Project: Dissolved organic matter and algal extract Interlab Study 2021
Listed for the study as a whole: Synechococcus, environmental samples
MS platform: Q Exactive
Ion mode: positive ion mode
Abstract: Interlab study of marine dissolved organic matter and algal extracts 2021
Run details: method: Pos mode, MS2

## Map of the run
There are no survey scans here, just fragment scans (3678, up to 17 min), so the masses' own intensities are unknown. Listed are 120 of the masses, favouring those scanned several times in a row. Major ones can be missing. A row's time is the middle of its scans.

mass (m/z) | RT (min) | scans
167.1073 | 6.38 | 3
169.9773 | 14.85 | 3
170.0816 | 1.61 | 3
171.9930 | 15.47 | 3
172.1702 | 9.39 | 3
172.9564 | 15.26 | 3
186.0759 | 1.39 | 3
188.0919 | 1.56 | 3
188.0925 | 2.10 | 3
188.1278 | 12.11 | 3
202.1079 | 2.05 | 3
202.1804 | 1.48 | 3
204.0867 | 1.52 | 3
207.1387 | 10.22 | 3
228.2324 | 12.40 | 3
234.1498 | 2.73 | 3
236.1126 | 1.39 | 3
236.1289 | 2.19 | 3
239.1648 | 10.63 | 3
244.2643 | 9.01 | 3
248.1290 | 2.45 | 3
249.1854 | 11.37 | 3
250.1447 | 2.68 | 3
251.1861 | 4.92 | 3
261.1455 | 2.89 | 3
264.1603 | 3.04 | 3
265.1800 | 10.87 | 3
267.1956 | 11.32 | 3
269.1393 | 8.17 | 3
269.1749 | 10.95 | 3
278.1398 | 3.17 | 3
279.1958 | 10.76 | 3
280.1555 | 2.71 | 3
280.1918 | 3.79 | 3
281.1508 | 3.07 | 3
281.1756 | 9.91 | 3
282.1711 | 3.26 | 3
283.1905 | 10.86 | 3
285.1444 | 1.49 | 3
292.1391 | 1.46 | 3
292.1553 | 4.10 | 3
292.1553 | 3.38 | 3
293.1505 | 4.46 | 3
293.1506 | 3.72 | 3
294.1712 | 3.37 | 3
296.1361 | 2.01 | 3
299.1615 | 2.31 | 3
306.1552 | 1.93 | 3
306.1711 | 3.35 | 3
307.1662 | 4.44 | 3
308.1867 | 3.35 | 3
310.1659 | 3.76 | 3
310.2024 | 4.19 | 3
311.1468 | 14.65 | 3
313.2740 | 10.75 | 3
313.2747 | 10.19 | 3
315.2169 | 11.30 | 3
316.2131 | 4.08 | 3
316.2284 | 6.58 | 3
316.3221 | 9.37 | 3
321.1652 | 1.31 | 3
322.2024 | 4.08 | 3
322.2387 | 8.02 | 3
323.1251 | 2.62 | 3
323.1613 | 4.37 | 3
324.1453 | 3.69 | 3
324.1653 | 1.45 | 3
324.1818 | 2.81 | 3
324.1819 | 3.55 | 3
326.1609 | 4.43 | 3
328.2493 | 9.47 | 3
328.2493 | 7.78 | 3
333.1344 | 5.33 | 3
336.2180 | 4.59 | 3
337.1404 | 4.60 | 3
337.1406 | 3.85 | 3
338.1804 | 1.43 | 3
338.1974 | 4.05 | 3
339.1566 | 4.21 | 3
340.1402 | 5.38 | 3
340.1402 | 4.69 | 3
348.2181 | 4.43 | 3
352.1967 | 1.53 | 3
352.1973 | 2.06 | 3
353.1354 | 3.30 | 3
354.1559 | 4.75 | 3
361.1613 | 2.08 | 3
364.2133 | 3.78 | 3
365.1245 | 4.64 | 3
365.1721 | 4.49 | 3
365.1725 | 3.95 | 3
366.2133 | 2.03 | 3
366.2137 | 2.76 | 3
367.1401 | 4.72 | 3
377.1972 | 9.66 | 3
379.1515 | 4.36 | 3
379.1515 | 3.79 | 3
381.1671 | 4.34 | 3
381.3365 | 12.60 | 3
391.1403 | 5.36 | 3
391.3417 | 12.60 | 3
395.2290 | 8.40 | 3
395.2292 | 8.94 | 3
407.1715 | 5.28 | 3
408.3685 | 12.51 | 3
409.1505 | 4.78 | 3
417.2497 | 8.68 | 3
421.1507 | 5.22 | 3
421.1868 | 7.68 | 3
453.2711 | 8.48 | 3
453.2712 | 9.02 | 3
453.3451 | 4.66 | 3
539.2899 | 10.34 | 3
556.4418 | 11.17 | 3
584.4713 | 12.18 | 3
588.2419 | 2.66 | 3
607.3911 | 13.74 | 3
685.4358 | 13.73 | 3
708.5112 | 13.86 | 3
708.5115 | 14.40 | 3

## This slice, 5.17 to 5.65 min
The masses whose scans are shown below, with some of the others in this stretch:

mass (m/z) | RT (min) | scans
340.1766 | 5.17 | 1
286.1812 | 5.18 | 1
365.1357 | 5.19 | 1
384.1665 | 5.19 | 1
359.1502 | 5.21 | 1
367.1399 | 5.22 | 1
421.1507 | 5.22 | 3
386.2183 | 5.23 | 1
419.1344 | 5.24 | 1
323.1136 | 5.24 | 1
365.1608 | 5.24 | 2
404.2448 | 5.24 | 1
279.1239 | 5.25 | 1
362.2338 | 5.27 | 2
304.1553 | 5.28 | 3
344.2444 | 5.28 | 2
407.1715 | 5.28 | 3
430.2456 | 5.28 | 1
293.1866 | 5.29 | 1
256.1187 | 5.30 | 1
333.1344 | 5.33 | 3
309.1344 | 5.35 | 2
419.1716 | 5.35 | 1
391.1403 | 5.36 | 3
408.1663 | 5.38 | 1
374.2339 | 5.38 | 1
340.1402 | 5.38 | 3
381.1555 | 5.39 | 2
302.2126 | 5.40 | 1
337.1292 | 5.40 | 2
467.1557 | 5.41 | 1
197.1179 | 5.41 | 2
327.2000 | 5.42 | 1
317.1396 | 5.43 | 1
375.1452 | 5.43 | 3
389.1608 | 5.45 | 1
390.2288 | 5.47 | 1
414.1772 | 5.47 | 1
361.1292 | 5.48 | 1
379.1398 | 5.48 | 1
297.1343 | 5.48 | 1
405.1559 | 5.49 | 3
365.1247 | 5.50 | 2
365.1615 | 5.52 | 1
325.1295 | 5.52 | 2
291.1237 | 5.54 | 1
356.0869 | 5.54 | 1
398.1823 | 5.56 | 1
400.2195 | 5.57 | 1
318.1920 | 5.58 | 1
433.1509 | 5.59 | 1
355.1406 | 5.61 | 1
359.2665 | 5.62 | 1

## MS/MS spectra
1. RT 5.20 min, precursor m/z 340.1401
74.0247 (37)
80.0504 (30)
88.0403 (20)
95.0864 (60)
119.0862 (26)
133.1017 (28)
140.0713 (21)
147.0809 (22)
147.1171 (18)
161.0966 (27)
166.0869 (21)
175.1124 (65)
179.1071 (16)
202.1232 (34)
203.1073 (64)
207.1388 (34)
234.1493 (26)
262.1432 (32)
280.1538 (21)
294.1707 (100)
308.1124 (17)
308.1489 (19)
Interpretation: Composition C16H22NO7+; not identified further. Confidence 0.91.
Peak formulas, by exact mass: 308.1124: C15H18NO6+ (loss of CH4O); 262.1432: C15H20NO3+ (loss of CH2O4); 234.1493: C14H20NO2+; 207.1388: C13H19O2+; 203.1073: C13H15O2+; 202.1232: C13H16NO+; 179.1071: C11H15O2+; 175.1124: C12H15O+; 166.0869: C9H12NO2+; 161.0966: C11H13O+; 147.1171: C11H15+; 147.0809: C10H11O+; 140.0713: C7H10NO2+; 119.0862: C9H11+; 95.0864: C7H11+; 88.0403: C3H6NO2+; 80.0504: C5H6N+; 74.0247: C2H4NO2+

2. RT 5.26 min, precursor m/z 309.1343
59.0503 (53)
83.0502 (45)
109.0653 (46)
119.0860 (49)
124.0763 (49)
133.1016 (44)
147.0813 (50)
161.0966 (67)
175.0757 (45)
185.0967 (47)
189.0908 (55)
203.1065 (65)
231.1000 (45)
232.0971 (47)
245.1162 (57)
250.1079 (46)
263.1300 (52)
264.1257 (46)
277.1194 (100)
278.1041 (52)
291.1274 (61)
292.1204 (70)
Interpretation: Ion C16H21O6+, likely [M+H]+ of C16H20O6; structure open. Confidence 0.98.
Peak formulas, by exact mass: 263.1300: C15H19O4+ (loss of CH2O2); 203.1065: C13H15O2+; 189.0908: C12H13O2+; 185.0967: C13H13O+; 175.0757: C11H11O2+; 161.0966: C11H13O+; 147.0813: C10H11O+; 119.0860: C9H11+; 109.0653: C7H9O+; 83.0502: C5H7O+; 59.0503: C3H7O+

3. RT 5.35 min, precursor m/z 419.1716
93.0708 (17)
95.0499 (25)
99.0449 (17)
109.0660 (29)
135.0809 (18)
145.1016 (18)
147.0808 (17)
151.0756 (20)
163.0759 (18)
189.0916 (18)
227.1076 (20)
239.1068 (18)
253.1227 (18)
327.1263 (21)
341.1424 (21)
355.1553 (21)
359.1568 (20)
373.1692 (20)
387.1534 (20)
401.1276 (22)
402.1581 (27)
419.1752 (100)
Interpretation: Composition C22H27O8+; not identified further. Confidence 0.90.
Peak formulas, by exact mass: 419.1752: C22H27O8+ (precursor); 355.1553: C21H23O5+ (loss of CH2O2 + H2O); 327.1263: C19H19O5+ (loss of C3H8O3); 253.1227: C17H17O2+; 239.1068: C16H15O2+; 227.1076: C15H15O2+; 189.0916: C12H13O2+; 163.0759: C10H11O2+; 151.0756: C9H11O2+; 147.0808: C10H11O+; 145.1016: C11H13+; 135.0809: C9H11O+; 109.0660: C7H9O+; 99.0449: C5H7O2+; 95.0499: C6H7O+; 93.0708: C7H9+

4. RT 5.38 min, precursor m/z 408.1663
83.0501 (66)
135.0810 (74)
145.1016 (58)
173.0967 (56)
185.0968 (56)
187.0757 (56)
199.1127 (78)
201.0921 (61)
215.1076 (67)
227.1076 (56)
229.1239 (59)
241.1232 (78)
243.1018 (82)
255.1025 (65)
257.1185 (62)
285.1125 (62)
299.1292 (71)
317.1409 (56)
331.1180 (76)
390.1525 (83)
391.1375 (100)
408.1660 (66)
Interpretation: Ion formula probably C20H26NO8+. Confidence 0.85.
Peak formulas, by exact mass: 408.1660: C20H26NO8+ (precursor); 331.1180: C18H19O6+ (loss of C2H7NO2); 317.1409: C18H21O5+ (loss of C2H5NO3); 299.1292: C18H19O4+; 285.1125: C17H17O4+; 257.1185: C16H17O3+; 255.1025: C16H15O3+; 243.1018: C15H15O3+; 241.1232: C16H17O2+; 229.1239: C15H17O2+; 227.1076: C15H15O2+; 215.1076: C14H15O2+; 201.0921: C13H13O2+; 199.1127: C14H15O+; 187.0757: C12H11O2+; 185.0968: C13H13O+; 173.0967: C12H13O+; 145.1016: C11H13+; 135.0810: C9H11O+; 83.0501: C5H7O+

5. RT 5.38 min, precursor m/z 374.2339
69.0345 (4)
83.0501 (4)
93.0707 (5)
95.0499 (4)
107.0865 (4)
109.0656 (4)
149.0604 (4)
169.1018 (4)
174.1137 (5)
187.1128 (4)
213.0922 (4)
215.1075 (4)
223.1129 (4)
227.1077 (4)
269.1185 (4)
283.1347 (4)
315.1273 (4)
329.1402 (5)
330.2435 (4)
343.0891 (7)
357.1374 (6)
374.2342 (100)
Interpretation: Ion formula probably C22H32NO4+. Confidence 0.66.
Peak formulas, by exact mass: 374.2342: C22H32NO4+ (precursor); 330.2435: C21H32NO2+ (loss of CO2); 227.1077: C15H15O2+; 215.1075: C14H15O2+; 213.0922: C14H13O2+; 187.1128: C13H15O+; 174.1137: C8H16NO3+; 169.1018: C13H13+; 149.0604: C9H9O2+; 109.0656: C7H9O+; 107.0865: C8H11+; 95.0499: C6H7O+; 93.0707: C7H9+; 83.0501: C5H7O+; 69.0345: C4H5O+

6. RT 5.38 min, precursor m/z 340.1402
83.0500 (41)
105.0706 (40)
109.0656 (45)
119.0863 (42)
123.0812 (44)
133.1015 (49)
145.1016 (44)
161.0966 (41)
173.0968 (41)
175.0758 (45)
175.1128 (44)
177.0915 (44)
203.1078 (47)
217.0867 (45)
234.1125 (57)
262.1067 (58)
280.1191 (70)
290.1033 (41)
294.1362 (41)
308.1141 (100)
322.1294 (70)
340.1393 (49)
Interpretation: Ion C16H22NO7+, likely [M+H]+ of C16H21NO7; structure open. Confidence 0.83.
Peak formulas, by exact mass: 340.1393: C16H22NO7+ (precursor); 322.1294: C16H20NO6+ (loss of H2O); 308.1141: C15H18NO6+ (loss of CH4O); 294.1362: C15H20NO5+ (loss of CH2O2); 290.1033: C15H16NO5+; 280.1191: C14H18NO5+ (loss of C2H4O2); 234.1125: C13H16NO3+; 217.0867: C13H13O3+; 203.1078: C13H15O2+; 177.0915: C11H13O2+; 175.1128: C12H15O+; 175.0758: C11H11O2+; 173.0968: C12H13O+; 161.0966: C11H13O+; 145.1016: C11H13+; 119.0863: C9H11+; 109.0656: C7H9O+; 105.0706: C8H9+; 83.0500: C5H7O+

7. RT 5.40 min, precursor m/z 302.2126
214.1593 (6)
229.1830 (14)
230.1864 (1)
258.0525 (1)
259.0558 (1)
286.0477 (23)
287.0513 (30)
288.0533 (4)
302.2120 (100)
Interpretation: Ion formula probably C19H28NO2+. This scan alone may not settle the call.

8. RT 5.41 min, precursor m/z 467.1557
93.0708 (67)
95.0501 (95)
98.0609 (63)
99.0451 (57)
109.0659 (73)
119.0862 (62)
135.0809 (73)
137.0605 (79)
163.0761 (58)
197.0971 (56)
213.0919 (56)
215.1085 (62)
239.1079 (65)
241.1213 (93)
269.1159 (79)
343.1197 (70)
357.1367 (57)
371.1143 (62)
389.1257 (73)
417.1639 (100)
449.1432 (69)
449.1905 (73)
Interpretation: Ion formula probably C22H27O11+. Confidence 0.72.
Ranked candidates for C22H26O11 [M+H]+: 0.19 CC(=O)OC1C(=O)OC2CC3C(C)=CC(=O)C(O)C3(C)C3C4(O)OCC23C1(O)C1(CO1)C4O; 0.81 other
Peak formulas, by exact mass: 449.1432: C22H25O10+ (loss of H2O); 389.1257: C20H21O8+ (loss of C2H6O3); 371.1143: C20H19O7+; 357.1367: C20H21O6+; 343.1197: C19H19O6+; 239.1079: C16H15O2+; 215.1085: C14H15O2+; 213.0919: C14H13O2+; 197.0971: C14H13O+; 163.0761: C10H11O2+; 137.0605: C8H9O2+; 135.0809: C9H11O+; 119.0862: C9H11+; 109.0659: C7H9O+; 99.0451: C5H7O2+; 95.0501: C6H7O+; 93.0708: C7H9+

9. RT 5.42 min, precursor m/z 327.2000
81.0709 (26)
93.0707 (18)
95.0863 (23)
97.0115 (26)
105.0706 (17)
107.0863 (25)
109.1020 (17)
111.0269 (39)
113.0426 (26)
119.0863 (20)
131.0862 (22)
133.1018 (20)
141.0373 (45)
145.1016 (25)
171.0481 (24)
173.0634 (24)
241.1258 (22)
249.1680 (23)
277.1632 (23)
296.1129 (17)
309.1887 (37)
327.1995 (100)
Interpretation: Composition C18H31O3S+; not identified further. Confidence 0.95.
Peak formulas, by exact mass: 327.1995: C18H31O3S+ (precursor); 309.1887: C18H29O2S+ (loss of H2O); 277.1632: C17H25OS+; 249.1680: C16H25S+ (loss of C2H6O3); 241.1258: C13H21O2S+ (loss of C5H10O); 173.0634: C8H13O2S+; 171.0481: C8H11O2S+; 145.1016: C11H13+; 141.0373: C7H9OS+; 131.0862: C10H11+; 119.0863: C9H11+; 113.0426: C6H9S+; 111.0269: C6H7S+; 109.1020: C8H13+; 107.0863: C8H11+; 105.0706: C8H9+; 97.0115: C5H5S+; 95.0863: C7H11+; 93.0707: C7H9+; 81.0709: C6H9+

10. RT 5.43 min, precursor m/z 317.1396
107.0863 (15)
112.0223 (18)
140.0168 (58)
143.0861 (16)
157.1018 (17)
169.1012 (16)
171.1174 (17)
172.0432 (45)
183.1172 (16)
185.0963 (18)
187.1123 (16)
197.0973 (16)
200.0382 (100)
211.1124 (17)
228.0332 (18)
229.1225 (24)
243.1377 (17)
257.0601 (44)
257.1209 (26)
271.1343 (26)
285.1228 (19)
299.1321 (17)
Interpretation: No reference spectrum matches. No formula scored well. Precursor loses CH2O2 to 271.1343, C5H8O4 to 185.0963. Fragments with one fitting formula: 171.1174 C13H15+, 157.1018 C12H13+, 143.0861 C11H11+, 107.0863 C8H11+.

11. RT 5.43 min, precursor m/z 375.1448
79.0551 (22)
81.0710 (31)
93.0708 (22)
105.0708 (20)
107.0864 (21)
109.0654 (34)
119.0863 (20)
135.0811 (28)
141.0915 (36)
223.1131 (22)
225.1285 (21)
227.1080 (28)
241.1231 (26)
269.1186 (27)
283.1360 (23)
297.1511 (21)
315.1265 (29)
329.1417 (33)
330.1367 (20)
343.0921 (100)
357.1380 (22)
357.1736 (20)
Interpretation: Ion formula probably C20H23O7+. Confidence 0.85.
Ranked candidates for C20H22O7 [M+H]+: 0.13 Saudin, CC1C(=O)OC23CCC4(C)C(=O)OCC45OC(c4ccoc4)(CC1C25C)O3; 0.87 other
Peak formulas, by exact mass: 329.1417: C19H21O5+ (loss of CH2O2); 297.1511: C19H21O3+ (loss of CH2O4); 283.1360: C18H19O3+ (loss of C2H4O4); 269.1186: C17H17O3+; 241.1231: C16H17O2+; 227.1080: C15H15O2+; 225.1285: C16H17O+; 223.1131: C16H15O+; 141.0915: C8H13O2+; 135.0811: C9H11O+; 119.0863: C9H11+; 109.0654: C7H9O+; 107.0864: C8H11+; 105.0708: C8H9+; 93.0708: C7H9+; 81.0710: C6H9+; 79.0551: C6H7+

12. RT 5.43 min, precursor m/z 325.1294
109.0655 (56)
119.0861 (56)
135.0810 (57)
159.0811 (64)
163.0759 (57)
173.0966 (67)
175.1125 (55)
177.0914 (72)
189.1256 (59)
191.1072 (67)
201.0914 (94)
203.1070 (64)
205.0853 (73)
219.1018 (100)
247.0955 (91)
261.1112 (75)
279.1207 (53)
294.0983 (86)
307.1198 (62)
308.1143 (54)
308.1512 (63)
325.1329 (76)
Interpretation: Ion C16H21O7+, likely [M+H]+ of C16H20O7; structure open. Confidence 0.95.
Peak formulas, by exact mass: 325.1329: C16H21O7+ (precursor); 307.1198: C16H19O6+ (loss of H2O); 219.1018: C13H15O3+; 203.1070: C13H15O2+; 201.0914: C13H13O2+; 191.1072: C12H15O2+; 177.0914: C11H13O2+; 175.1125: C12H15O+; 173.0966: C12H13O+; 163.0759: C10H11O2+; 159.0811: C11H11O+; 135.0810: C9H11O+; 119.0861: C9H11+; 109.0655: C7H9O+

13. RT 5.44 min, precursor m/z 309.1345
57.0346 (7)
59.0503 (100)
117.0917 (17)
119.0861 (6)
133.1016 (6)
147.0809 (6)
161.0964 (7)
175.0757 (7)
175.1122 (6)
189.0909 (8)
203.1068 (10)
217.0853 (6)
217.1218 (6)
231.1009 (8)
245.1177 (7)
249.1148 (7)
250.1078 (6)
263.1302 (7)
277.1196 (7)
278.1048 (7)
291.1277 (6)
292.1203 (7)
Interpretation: Ion C16H21O6+, likely [M+H]+ of C16H20O6; structure open. Confidence 0.91.
Peak formulas, by exact mass: 263.1302: C15H19O4+ (loss of CH2O2); 249.1148: C14H17O4+ (loss of C2H4O2); 245.1177: C15H17O3+ (loss of CH2O2 + H2O); 217.1218: C14H17O2+ (loss of C2H4O4); 203.1068: C13H15O2+; 189.0909: C12H13O2+; 175.1122: C12H15O+; 175.0757: C11H11O2+; 161.0964: C11H13O+; 147.0809: C10H11O+; 119.0861: C9H11+; 117.0917: C6H13O2+; 59.0503: C3H7O+; 57.0346: C3H5O+

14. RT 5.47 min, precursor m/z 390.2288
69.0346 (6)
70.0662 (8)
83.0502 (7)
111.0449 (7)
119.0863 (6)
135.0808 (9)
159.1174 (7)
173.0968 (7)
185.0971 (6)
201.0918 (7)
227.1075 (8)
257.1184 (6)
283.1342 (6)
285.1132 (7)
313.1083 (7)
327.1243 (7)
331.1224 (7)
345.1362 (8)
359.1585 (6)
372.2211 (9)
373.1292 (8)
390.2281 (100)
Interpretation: Composition C22H32NO5+; not identified further. Confidence 0.96.
Peak formulas, by exact mass: 390.2281: C22H32NO5+ (precursor); 372.2211: C22H30NO4+ (loss of H2O); 257.1184: C16H17O3+; 227.1075: C15H15O2+; 201.0918: C13H13O2+; 185.0971: C13H13O+; 173.0968: C12H13O+; 159.1174: C12H15+; 135.0808: C9H11O+; 119.0863: C9H11+; 111.0449: C6H7O2+; 83.0502: C5H7O+; 70.0662: C4H8N+; 69.0346: C4H5O+

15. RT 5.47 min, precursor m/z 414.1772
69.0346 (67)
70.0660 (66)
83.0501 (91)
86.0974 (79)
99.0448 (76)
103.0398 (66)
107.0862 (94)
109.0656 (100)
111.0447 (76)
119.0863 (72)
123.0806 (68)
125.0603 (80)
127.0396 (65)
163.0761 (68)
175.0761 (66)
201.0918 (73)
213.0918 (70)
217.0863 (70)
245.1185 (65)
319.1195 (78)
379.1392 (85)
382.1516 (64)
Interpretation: Ion formula probably C19H28NO9+. Confidence 0.54.
Ranked candidates for C19H24O9 [M+NH4]+: 0.13 CC(=O)OCC12C(C=C(C)C(=O)C1O)OC1C(O)C(OC(C)=O)C2(C)C12CO2; 0.87 other
Peak formulas, by exact mass: 382.1516: C18H24NO8+ (loss of CH4O); 379.1392: C19H23O8+ (loss of H2O + NH3); 319.1195: C17H19O6+; 245.1185: C15H17O3+; 217.0863: C13H13O3+; 213.0918: C14H13O2+; 201.0918: C13H13O2+; 175.0761: C11H11O2+; 163.0761: C10H11O2+; 127.0396: C6H7O3+; 125.0603: C7H9O2+; 119.0863: C9H11+; 111.0447: C6H7O2+; 109.0656: C7H9O+; 107.0862: C8H11+; 103.0398: C4H7O3+; 99.0448: C5H7O2+; 86.0974: C5H12N+; 83.0501: C5H7O+; 70.0660: C4H8N+; 69.0346: C4H5O+

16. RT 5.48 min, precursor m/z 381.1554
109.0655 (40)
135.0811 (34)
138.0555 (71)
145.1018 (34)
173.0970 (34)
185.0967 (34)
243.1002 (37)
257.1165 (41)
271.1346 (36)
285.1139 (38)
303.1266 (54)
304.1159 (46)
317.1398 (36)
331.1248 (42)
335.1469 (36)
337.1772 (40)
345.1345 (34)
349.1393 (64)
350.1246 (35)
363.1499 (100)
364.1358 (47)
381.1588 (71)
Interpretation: Ion C19H25O8+, likely [M+H]+ of C19H24O8; structure open. Confidence 0.76.
Peak formulas, by exact mass: 381.1588: C19H25O8+ (precursor); 345.1345: C19H21O6+ (loss of 2 H2O); 317.1398: C18H21O5+ (loss of CH2O2 + H2O); 304.1159: C13H20O8+•; 285.1139: C17H17O4+; 271.1346: C17H19O3+; 185.0967: C13H13O+; 173.0970: C12H13O+; 145.1018: C11H13+; 135.0811: C9H11O+; 109.0655: C7H9O+

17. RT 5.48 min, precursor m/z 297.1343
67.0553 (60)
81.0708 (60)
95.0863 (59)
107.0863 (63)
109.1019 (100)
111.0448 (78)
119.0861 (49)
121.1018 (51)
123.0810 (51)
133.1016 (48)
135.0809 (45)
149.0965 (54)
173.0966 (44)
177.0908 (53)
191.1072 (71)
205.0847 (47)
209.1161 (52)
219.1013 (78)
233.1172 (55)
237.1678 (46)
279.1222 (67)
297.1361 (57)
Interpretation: Ion C15H21O6+, likely [M+H]+ of C15H20O6; structure open. Confidence 0.80.
Peak formulas, by exact mass: 297.1361: C15H21O6+ (precursor); 279.1222: C15H19O5+ (loss of H2O); 233.1172: C14H17O3+ (loss of CH2O2 + H2O); 219.1013: C13H15O3+ (loss of C2H6O3); 191.1072: C12H15O2+; 177.0908: C11H13O2+; 173.0966: C12H13O+; 149.0965: C10H13O+; 135.0809: C9H11O+; 119.0861: C9H11+; 111.0448: C6H7O2+; 109.1019: C8H13+; 107.0863: C8H11+; 95.0863: C7H11+; 81.0708: C6H9+; 67.0553: C5H7+

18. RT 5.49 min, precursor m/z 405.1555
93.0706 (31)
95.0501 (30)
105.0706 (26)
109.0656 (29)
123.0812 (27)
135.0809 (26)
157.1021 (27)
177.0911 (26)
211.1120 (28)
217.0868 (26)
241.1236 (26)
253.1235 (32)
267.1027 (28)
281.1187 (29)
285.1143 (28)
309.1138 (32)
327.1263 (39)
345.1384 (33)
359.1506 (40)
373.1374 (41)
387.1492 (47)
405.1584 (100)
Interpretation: Ion formula probably C21H25O8+. Confidence 0.84.
Peak formulas, by exact mass: 405.1584: C21H25O8+ (precursor); 359.1506: C20H23O6+ (loss of CH2O2); 327.1263: C19H19O5+ (loss of C2H6O3); 309.1138: C19H17O4+; 285.1143: C17H17O4+; 281.1187: C18H17O3+; 267.1027: C17H15O3+; 253.1235: C17H17O2+; 241.1236: C16H17O2+; 217.0868: C13H13O3+; 211.1120: C15H15O+; 177.0911: C11H13O2+; 157.1021: C12H13+; 135.0809: C9H11O+; 109.0656: C7H9O+; 105.0706: C8H9+; 95.0501: C6H7O+; 93.0706: C7H9+

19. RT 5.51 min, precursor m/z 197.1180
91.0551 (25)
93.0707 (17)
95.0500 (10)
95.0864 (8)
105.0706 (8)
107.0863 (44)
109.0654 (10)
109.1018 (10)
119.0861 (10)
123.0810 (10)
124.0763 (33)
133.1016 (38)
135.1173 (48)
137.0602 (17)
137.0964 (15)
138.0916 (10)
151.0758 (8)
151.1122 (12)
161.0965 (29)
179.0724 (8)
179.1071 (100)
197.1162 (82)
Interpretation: Level 3: C11H16O3 | [M+H]+ | Loliolide or isomer | CC1(C)CC(O)CC2(C)OC(=O)C=C12.
Peak formulas, by exact mass: 197.1162: C11H17O3+ (precursor); 179.1071: C11H15O2+ (loss of H2O); 161.0965: C11H13O+ (loss of 2 H2O); 151.1122: C10H15O+ (loss of CH2O2); 151.0758: C9H11O2+ (loss of C2H6O); 137.0964: C9H13O+ (loss of C2H4O2); 137.0602: C8H9O2+ (loss of C3H8O); 135.1173: C10H15+ (loss of CH2O3); 119.0861: C9H11+ (loss of C2H6O3); 109.1018: C8H13+ (loss of C3H4O3); 109.0654: C7H9O+ (loss of C4H8O2); 107.0863: C8H11+ (loss of C3H6O3); 105.0706: C8H9+ (loss of C3H8O3); 95.0864: C7H11+; 95.0500: C6H7O+; 93.0707: C7H9+; 91.0551: C7H7+

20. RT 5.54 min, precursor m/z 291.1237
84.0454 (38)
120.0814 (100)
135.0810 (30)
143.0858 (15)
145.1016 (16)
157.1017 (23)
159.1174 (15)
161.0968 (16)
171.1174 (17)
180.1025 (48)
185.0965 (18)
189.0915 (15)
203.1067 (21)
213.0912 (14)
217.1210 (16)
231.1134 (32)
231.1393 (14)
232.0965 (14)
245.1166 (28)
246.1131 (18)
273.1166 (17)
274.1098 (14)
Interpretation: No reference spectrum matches. No formula scored well. Fragments with one fitting formula: 171.1174 C13H15+, 159.1174 C12H15+, 157.1017 C12H13+, 145.1016 C11H13+, 143.0858 C11H11+, 120.0814 C8H10N+, 84.0454 C4H6NO+. Often a marker: 120.0814 (phenylalanine immonium), 84.0454 (glutamate or glutamine fragment); isomers are possible.

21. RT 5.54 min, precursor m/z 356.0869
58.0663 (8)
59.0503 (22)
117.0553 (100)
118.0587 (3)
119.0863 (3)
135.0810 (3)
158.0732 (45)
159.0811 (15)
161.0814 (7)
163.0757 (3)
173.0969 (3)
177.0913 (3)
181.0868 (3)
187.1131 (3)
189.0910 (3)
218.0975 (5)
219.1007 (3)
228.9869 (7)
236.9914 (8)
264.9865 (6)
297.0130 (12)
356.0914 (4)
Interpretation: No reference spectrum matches. Tentative formulas, best first: C10H19N3O9P+ 0.12. Precursor loses C3H9N to 297.0130. Fragments with one fitting formula: 117.0553 C5H9O3+, 59.0503 C3H7O+, 58.0663 C3H8N+.

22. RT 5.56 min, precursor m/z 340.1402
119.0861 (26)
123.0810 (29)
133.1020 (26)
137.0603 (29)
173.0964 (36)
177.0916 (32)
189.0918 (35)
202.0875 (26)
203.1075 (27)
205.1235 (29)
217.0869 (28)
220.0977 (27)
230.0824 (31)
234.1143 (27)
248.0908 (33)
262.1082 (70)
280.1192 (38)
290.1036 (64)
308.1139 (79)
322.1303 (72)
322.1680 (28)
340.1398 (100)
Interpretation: Composition C16H22NO7+; not identified further. Confidence 0.96.
Peak formulas, by exact mass: 340.1398: C16H22NO7+ (precursor); 322.1303: C16H20NO6+ (loss of H2O); 308.1139: C15H18NO6+ (loss of CH4O); 290.1036: C15H16NO5+; 280.1192: C14H18NO5+ (loss of C2H4O2); 262.1082: C14H16NO4+ (loss of C2H6O3); 234.1143: C13H16NO3+; 230.0824: C13H12NO3+; 220.0977: C12H14NO3+; 217.0869: C13H13O3+; 205.1235: C13H17O2+; 203.1075: C13H15O2+; 202.0875: C12H12NO2+; 189.0918: C12H13O2+; 177.0916: C11H13O2+; 173.0964: C12H13O+; 137.0603: C8H9O2+; 119.0861: C9H11+

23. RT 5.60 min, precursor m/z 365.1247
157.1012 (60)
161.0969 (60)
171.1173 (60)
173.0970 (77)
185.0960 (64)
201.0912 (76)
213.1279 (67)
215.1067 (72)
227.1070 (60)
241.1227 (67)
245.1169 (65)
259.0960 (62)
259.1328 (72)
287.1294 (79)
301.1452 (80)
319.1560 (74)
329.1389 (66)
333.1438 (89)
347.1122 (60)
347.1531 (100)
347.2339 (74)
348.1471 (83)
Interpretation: Ion formula probably C18H21O8+. The call may need more than this one scan. Confidence 0.53.
Peak formulas, by exact mass: 347.1122: C18H19O7+ (loss of H2O); 287.1294: C17H19O4+ (loss of CH2O4); 259.1328: C16H19O3+; 259.0960: C15H15O4+; 245.1169: C15H17O3+; 241.1227: C16H17O2+; 227.1070: C15H15O2+; 215.1067: C14H15O2+; 213.1279: C15H17O+; 201.0912: C13H13O2+; 185.0960: C13H13O+; 173.0970: C12H13O+; 171.1173: C13H15+; 161.0969: C11H13O+; 157.1012: C12H13+

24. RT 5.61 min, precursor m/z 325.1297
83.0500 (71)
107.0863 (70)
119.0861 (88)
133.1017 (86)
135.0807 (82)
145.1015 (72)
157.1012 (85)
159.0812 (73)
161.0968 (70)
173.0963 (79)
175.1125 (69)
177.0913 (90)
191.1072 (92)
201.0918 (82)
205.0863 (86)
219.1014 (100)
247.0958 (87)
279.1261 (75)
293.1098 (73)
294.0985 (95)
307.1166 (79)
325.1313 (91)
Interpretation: Ion C16H21O7+, likely [M+H]+ of C16H20O7; structure open. Confidence 0.95.
Peak formulas, by exact mass: 325.1313: C16H21O7+ (precursor); 247.0958: C14H15O4+ (loss of C2H6O3); 219.1014: C13H15O3+; 205.0863: C12H13O3+; 201.0918: C13H13O2+; 191.1072: C12H15O2+; 177.0913: C11H13O2+; 175.1125: C12H15O+; 173.0963: C12H13O+; 161.0968: C11H13O+; 159.0812: C11H11O+; 157.1012: C12H13+; 145.1015: C11H13+; 135.0807: C9H11O+; 119.0861: C9H11+; 107.0863: C8H11+; 83.0500: C5H7O+

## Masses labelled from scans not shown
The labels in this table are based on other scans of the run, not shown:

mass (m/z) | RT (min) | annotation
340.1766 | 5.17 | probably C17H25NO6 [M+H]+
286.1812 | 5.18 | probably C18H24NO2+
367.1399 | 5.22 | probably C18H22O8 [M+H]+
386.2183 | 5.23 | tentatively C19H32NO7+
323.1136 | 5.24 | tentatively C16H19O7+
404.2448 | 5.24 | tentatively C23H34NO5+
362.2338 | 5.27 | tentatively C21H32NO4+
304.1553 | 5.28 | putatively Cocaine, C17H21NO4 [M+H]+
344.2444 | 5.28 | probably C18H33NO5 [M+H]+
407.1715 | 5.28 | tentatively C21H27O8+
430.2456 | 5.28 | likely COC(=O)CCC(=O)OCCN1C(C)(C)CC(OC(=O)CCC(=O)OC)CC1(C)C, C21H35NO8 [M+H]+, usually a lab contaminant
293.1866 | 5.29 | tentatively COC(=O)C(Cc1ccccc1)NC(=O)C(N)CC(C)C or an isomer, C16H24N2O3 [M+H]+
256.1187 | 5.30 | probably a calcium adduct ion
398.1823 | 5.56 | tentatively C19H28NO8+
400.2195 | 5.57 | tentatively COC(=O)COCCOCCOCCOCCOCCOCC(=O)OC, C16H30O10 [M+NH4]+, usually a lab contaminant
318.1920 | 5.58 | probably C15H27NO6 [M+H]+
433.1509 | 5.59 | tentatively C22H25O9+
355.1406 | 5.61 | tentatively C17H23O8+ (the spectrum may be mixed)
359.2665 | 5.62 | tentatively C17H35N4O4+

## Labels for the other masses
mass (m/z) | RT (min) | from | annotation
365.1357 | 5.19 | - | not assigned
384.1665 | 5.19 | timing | probably [M+NH4]+ of the molecule that gives 367.1399 (C18H22O8)
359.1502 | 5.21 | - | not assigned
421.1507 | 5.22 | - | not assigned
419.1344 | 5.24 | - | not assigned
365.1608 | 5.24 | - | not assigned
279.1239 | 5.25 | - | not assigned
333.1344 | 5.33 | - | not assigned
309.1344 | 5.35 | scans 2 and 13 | probably C16H20O6 [M+H]+
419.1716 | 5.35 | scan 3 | C22H27O8+
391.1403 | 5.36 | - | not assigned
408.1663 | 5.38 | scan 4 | tentatively C20H26NO8+
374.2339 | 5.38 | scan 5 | tentatively C22H32NO4+
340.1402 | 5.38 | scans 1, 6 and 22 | probably C16H21NO7 [M+H]+
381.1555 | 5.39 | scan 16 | probably C19H24O8 [M+H]+
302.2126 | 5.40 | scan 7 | tentatively C19H28NO2+
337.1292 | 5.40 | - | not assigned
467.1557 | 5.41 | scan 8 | tentatively C22H27O11+
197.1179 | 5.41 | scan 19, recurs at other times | tentatively Loliolide or an isomer, C11H16O3 [M+H]+ (perhaps background, or a peak's tail)
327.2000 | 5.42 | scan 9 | C18H31O3S+
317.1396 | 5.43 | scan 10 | not assigned
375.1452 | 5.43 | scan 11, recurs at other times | tentatively C20H23O7+ (perhaps background, or a peak's tail)
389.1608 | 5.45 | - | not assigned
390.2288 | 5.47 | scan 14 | C22H32NO5+
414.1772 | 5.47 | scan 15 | tentatively C19H28NO9+
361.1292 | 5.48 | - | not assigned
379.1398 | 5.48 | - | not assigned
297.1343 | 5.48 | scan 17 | probably C15H20O6 [M+H]+
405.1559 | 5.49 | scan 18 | tentatively C21H25O8+
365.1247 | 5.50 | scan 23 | tentatively C18H21O8+
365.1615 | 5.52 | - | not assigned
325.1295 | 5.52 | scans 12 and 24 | probably C16H20O7 [M+H]+
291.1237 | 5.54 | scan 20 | not assigned
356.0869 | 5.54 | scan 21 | not assigned

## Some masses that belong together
- At 5.22 min, 2 masses probably come from one molecule, C18H22O8: 367.1399 [M+H]+ and 384.1665 [M+NH4]+.